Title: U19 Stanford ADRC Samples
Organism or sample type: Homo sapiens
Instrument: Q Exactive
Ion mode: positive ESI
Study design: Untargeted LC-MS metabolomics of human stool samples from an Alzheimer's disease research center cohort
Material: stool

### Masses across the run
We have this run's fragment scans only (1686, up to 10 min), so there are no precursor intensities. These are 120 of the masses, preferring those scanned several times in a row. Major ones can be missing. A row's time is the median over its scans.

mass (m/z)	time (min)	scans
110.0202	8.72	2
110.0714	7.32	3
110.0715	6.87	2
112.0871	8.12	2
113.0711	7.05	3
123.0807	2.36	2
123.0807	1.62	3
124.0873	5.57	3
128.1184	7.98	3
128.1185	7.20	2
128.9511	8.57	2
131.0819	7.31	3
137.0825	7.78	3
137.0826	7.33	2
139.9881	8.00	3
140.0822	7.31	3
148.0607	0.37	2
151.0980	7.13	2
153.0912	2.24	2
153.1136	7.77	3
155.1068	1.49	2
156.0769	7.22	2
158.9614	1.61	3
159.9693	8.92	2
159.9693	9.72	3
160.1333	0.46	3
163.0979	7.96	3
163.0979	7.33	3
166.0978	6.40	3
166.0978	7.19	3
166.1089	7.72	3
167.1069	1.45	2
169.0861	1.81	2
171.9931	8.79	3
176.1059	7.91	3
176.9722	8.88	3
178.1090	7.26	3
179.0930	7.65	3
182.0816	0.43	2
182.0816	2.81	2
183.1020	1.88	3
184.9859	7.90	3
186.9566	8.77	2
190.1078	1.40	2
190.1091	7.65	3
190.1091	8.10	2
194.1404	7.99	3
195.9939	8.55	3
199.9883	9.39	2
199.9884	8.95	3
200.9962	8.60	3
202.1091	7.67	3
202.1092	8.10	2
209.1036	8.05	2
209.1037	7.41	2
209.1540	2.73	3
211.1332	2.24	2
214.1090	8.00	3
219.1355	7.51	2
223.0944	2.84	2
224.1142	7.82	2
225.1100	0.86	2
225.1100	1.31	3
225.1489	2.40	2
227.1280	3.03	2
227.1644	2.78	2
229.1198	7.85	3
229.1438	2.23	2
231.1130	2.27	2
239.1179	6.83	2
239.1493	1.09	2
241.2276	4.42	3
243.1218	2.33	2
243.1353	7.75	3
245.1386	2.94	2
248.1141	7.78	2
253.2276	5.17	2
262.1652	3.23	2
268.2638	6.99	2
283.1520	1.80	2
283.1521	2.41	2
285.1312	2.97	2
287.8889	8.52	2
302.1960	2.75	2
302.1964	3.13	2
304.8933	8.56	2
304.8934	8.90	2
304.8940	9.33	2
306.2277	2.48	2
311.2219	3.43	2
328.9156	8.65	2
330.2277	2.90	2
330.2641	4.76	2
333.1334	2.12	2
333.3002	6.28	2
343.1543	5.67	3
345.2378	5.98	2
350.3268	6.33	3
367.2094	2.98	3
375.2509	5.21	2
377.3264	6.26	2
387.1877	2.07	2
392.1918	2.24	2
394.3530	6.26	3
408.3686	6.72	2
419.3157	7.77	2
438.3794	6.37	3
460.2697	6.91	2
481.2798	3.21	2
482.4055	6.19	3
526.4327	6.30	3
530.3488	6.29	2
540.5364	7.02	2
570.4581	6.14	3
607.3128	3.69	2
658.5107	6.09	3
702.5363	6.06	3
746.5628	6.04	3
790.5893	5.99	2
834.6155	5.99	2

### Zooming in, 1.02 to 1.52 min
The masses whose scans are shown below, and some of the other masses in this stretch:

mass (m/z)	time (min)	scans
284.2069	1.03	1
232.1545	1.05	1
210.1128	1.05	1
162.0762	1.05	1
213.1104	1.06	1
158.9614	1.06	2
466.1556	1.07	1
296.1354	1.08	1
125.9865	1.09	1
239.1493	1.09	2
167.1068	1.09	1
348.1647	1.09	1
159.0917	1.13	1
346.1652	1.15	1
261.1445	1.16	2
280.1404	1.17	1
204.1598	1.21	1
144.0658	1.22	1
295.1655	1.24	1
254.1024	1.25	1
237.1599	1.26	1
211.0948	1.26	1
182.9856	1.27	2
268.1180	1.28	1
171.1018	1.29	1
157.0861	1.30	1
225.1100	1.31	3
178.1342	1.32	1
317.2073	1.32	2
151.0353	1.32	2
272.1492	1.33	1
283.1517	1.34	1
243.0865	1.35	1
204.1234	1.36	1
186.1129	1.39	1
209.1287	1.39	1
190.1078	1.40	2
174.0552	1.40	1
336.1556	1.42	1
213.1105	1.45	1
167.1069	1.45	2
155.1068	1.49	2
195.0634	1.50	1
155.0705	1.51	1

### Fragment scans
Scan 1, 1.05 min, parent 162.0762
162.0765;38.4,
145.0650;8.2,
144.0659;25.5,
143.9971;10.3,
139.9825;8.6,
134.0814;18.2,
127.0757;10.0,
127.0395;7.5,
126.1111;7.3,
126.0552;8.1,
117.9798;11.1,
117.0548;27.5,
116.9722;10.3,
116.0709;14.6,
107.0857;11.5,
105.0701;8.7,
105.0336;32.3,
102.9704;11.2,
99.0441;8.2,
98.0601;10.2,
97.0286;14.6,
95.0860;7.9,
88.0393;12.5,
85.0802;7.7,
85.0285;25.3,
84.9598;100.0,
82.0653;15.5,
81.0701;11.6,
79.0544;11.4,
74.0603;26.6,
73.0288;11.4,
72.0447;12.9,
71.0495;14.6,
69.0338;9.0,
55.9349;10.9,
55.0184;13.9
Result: Mass differences fit H2O to 144.0659, CO to 134.0814, CH3NO to 117.0548, CH2O2 to 116.0709. Fragments: 144.0659 C6H10NO3+, 134.0814 C5H12NO3+, 117.0548 C5H9O3+, 85.0285 C4H5O2+, 82.0653 C5H8N+, 74.0603 C3H8NO+. Composition C6H12NO4+; not identified further. (p = 0.99)

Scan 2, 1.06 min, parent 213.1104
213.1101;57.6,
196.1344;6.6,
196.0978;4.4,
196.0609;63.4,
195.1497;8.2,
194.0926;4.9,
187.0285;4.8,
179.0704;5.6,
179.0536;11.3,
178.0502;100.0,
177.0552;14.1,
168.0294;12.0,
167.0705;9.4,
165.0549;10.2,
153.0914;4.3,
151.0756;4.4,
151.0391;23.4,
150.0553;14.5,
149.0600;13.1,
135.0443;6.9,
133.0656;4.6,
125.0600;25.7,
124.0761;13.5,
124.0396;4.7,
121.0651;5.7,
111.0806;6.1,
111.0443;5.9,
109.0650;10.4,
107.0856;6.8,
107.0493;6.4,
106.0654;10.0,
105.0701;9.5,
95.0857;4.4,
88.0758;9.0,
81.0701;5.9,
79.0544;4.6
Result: Best ion formula, uncertain: C9H18NaO4+. The call may need more than this one scan. Much of the strong signal is not assigned to this ion.

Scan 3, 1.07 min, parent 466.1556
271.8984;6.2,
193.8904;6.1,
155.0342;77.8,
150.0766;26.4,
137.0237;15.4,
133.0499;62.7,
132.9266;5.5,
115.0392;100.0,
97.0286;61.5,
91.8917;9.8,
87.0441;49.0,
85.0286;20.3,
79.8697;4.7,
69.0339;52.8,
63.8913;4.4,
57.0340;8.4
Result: Peaks explained: 155.0342 C7H7O4+, 133.0499 C5H9O4+, 115.0392 C5H7O3+, 97.0286 C5H5O2+, 87.0441 C4H7O2+, 69.0339 C4H5O+. Composition C18H28NO13+; not identified further. (p = 1.00)

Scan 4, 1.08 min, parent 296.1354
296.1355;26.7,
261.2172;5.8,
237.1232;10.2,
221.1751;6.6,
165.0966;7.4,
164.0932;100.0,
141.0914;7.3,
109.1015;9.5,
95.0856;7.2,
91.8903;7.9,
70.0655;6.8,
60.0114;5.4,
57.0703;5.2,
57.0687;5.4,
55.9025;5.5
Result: Mass differences fit C5H8O4 to 164.0932. Assigned ions: 164.0932 C7H10N5+, 141.0914 C8H13O2+, 109.1015 C8H13+, 95.0856 C7H11+. Ion C12H18N5O4+, likely [M+H]+ of C12H17N5O4; structure open. (p = 0.88). Likely class: Purine nucleosides.
Ranked candidates for C12H17N5O4 [M+H]+: N6,N6-Dimethyladenosine, CN(C)c1ncnc2c1ncn2C1OC(CO)C(O)C1O: 0.43 | n6-ethyladenosine, CCNc1ncnc2c1ncn2C1OC(CO)C(O)C1O: 0.05 | not listed: 0.52

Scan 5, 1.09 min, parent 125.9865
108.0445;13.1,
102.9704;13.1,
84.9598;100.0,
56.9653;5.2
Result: Probably not a sample metabolite as such: calcium adduct ion, CaC3H4NO2+. (p = 0.65)

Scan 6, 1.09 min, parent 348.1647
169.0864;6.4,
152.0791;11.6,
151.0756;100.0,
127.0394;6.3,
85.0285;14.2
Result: Peaks explained: 169.0864 C9H13O3+, 151.0756 C9H11O2+, 127.0394 C6H7O3+, 85.0285 C4H5O2+. Likely COc1cc(CCO)ccc1OC1OC(CO)C(O)C(O)C1O or a close isomer (C15H22O8, [M+NH4]+). (p = 0.80). Likely class: Organooxygen compounds.
Ranked candidates for C15H22O8 [M+NH4]+: COc1cc(CCO)ccc1OC1OC(CO)C(O)C(O)C1O: 0.12 | COc1cc(CCOC2OC(CO)C(O)C(O)C2O)ccc1O: 0.08 | COc1ccc(CCO)cc1OC1OC(CO)C(O)C(O)C1O (in silico): 0.03 | not listed: 0.77

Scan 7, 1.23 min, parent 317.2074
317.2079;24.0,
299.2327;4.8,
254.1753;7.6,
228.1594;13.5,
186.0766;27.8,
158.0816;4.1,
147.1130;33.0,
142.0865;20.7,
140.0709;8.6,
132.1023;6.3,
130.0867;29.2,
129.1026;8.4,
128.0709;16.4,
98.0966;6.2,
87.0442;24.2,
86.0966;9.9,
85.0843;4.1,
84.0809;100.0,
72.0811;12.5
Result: Fragment formulas: 147.1130 C6H15N2O2+, 84.0809 C5H10N+. Ion C15H29N2O5+, likely [M+H]+ of C15H28N2O5; structure open. (p = 0.78).
Ranked candidates for C15H28N2O5 [M+H]+: 9-[[(5S)-5-amino-5-carboxypentyl]amino]-9-oxononanoic acid, NC(CCCCNC(=O)CCCCCCCC(=O)O)C(=O)O: 0.13 | 9-[[(1S)-5-amino-1-carboxypentyl]amino]-9-oxononanoic acid, NCCCCC(NC(=O)CCCCCCCC(=O)O)C(=O)O (in silico): 0.04 | not listed: 0.83

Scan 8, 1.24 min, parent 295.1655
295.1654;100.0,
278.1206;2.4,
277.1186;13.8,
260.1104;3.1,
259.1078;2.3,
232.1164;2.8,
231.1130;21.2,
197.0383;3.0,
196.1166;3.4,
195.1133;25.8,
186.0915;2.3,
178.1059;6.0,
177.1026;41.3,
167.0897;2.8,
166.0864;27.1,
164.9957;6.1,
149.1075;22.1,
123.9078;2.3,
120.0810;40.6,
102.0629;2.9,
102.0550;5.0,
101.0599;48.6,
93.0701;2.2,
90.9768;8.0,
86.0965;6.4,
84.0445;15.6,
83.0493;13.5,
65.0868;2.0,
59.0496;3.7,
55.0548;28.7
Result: Mass differences fit C6H10O4 to 149.1075. Ion C15H23N2O4+, likely [M+H]+ of C15H22N2O4; structure open. (p = 0.91). Likely class: Carboxylic acids and derivatives. A better scan would help confirm this.
Ranked candidates for C15H22N2O4 [M+H]+: Ile-Tyr, CCC(C)C(N)C(=O)NC(Cc1ccc(O)cc1)C(=O)O: 0.06 | H-Leu-Tyr-OH, CC(C)CC(N)C(=O)NC(Cc1ccc(O)cc1)C(=O)O: 0.04 | not listed: 0.90

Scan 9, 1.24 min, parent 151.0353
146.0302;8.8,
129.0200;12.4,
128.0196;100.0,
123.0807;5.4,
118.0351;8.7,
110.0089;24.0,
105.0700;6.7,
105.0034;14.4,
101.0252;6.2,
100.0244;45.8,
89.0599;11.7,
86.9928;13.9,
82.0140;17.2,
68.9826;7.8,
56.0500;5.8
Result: Probably not a sample metabolite as such: magnesium adduct ion, MgC5H7N2O2+. (p = 0.79)

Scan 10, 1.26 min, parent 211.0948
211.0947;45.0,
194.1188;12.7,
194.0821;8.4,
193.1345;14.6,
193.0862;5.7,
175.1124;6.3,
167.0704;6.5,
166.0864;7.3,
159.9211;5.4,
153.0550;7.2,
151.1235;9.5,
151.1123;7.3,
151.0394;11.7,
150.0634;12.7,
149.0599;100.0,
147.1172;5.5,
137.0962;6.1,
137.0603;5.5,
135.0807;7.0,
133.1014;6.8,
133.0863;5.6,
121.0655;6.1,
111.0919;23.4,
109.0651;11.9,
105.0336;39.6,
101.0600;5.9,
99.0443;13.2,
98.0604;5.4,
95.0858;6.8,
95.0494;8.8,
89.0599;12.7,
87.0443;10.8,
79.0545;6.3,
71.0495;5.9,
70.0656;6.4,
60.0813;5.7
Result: Best ion formula, uncertain: C9H16NaO4+. Another ion of the same compound would help confirm this.

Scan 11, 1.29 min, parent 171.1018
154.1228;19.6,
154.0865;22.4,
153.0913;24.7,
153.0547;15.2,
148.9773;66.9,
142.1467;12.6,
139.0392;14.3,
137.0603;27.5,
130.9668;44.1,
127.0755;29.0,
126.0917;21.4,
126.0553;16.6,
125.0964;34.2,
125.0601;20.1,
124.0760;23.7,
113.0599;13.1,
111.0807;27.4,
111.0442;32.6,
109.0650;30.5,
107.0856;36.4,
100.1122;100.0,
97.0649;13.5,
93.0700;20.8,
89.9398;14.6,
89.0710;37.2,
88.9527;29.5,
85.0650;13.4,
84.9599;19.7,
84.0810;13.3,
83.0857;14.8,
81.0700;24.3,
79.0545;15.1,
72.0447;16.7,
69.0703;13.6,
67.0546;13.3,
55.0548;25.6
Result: Mass differences fit H2O to 153.0913, CH2O2 to 125.0964, C2H4O2 to 111.0807, CH2O2 + H2O to 107.0856. By mass alone: 127.0755 C7H11O2+, 125.0964 C8H13O+, 111.0442 C6H7O2+, 109.0650 C7H9O+, 107.0856 C8H11+.

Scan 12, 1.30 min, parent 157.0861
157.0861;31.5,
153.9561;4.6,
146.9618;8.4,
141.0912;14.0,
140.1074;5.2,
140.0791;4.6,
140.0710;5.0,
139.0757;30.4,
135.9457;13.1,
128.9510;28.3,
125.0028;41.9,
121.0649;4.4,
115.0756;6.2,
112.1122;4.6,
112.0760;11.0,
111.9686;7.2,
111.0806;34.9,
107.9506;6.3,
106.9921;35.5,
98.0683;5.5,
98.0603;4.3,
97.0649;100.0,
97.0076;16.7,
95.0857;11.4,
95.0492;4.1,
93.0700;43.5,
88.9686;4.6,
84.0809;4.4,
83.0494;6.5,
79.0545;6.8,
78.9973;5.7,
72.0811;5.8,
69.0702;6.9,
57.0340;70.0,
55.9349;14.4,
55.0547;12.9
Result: Mass differences fit H2O to 139.0757, CH2O2 to 111.0806, C2H4O2 to 97.0649, CH2O2 + H2O to 93.0700. Fragment formulas: 97.0649 C6H9O+, 57.0340 C3H5O+. Ion C8H13O3+, likely [M+H]+ of C8H12O3; structure open. (p = 0.74)

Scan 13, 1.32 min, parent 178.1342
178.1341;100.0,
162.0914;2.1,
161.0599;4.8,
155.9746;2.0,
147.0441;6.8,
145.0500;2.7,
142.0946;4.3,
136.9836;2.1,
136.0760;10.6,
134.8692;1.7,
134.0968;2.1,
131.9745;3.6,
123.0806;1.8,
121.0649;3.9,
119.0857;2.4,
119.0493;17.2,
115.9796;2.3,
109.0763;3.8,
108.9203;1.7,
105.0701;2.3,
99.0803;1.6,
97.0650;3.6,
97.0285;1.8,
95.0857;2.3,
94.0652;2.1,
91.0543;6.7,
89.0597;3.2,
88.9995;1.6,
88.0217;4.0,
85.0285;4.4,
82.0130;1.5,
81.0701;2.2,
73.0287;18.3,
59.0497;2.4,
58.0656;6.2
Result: Best ion formula, uncertain: C10H16N3+. The call may need more than this one scan.

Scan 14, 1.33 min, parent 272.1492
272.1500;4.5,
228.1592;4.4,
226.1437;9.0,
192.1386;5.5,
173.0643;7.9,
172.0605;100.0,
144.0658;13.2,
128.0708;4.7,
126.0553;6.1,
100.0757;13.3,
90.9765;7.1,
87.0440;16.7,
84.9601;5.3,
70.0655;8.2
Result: Assigned product ions: 226.1437 C12H20NO3+, 172.0605 C7H10NO4+, 144.0658 C6H10NO3+, 100.0757 C5H10NO+, 87.0440 C4H7O2+, 70.0655 C4H8N+. Composition C13H22NO5+; not identified further. (p = 0.96)

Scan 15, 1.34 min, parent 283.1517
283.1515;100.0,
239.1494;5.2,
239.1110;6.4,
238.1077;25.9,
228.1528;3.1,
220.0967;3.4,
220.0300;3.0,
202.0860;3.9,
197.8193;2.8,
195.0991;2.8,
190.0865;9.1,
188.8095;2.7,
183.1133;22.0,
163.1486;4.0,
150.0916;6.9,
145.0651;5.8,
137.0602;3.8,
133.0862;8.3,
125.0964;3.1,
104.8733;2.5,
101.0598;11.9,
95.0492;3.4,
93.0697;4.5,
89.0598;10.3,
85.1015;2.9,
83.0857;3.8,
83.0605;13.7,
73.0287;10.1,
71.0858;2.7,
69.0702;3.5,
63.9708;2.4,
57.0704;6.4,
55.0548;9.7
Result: Best ion formula, uncertain: C13H24NaO5+. The call may need more than this one scan.

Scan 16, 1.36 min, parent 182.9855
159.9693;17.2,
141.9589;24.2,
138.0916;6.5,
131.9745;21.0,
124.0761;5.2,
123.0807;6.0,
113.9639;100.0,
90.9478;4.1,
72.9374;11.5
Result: Likely inorganic or metal-containing ion. (p = 0.80)

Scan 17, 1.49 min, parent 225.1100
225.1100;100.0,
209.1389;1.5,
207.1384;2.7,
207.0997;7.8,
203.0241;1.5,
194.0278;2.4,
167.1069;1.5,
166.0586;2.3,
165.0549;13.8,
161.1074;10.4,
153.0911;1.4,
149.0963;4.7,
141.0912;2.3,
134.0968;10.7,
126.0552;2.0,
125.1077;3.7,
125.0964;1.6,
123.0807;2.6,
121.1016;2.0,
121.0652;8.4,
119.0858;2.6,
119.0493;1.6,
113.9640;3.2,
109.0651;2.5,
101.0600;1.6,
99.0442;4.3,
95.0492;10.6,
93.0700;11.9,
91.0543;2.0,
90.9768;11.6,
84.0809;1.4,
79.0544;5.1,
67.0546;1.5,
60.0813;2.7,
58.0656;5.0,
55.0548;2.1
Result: Mass differences fit H2O to 207.0997. By mass alone: 161.1074 C10H13N2+, 134.0968 C9H12N+, 99.0442 C5H7O2+, 60.0813 C3H10N+, 58.0656 C3H8N+.

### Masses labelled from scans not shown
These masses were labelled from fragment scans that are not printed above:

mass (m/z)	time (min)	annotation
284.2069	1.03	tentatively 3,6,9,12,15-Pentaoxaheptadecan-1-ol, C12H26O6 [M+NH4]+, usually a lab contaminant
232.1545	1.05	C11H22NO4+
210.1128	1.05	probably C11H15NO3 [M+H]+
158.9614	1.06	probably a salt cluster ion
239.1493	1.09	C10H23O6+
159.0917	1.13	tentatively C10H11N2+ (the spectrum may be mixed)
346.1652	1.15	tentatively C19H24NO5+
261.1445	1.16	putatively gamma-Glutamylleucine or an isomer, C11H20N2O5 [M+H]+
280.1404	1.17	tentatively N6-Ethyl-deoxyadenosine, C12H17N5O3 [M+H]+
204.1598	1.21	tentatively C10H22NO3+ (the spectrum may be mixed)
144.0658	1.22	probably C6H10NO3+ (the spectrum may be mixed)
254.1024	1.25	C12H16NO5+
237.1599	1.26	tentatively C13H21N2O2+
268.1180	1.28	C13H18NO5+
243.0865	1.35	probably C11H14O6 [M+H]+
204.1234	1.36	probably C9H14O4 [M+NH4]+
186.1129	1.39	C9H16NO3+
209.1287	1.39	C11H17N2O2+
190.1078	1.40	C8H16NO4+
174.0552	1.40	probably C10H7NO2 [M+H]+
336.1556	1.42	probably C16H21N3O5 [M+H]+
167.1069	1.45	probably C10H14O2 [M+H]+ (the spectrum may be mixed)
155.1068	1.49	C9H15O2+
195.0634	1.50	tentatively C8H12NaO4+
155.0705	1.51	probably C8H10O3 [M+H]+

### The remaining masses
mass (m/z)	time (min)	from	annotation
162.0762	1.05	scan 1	C6H12NO4+
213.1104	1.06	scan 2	tentatively C9H18NaO4+ (the spectrum may be mixed)
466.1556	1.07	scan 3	C18H28NO13+
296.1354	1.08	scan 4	probably C12H17N5O4 [M+H]+
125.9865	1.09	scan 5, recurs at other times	probably a calcium adduct ion (perhaps background, or a peak's tail)
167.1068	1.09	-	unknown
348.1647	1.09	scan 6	likely COc1cc(CCO)ccc1OC1OC(CO)C(O)C(O)C1O or an isomer, C15H22O8 [M+NH4]+
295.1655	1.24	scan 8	probably C15H22N2O4 [M+H]+
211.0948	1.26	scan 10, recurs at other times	tentatively C9H16NaO4+ (perhaps background, or a peak's tail)
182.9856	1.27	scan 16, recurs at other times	probably an inorganic or metal-containing ion (perhaps background, or a peak's tail)
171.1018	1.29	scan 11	unknown
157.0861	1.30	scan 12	probably C8H12O3 [M+H]+
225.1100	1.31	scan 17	unknown
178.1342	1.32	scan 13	tentatively C10H16N3+
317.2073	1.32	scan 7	probably C15H28N2O5 [M+H]+
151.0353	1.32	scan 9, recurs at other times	probably a magnesium adduct ion (perhaps background, or a peak's tail)
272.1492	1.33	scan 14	C13H22NO5+
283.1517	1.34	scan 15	tentatively C13H24NaO5+
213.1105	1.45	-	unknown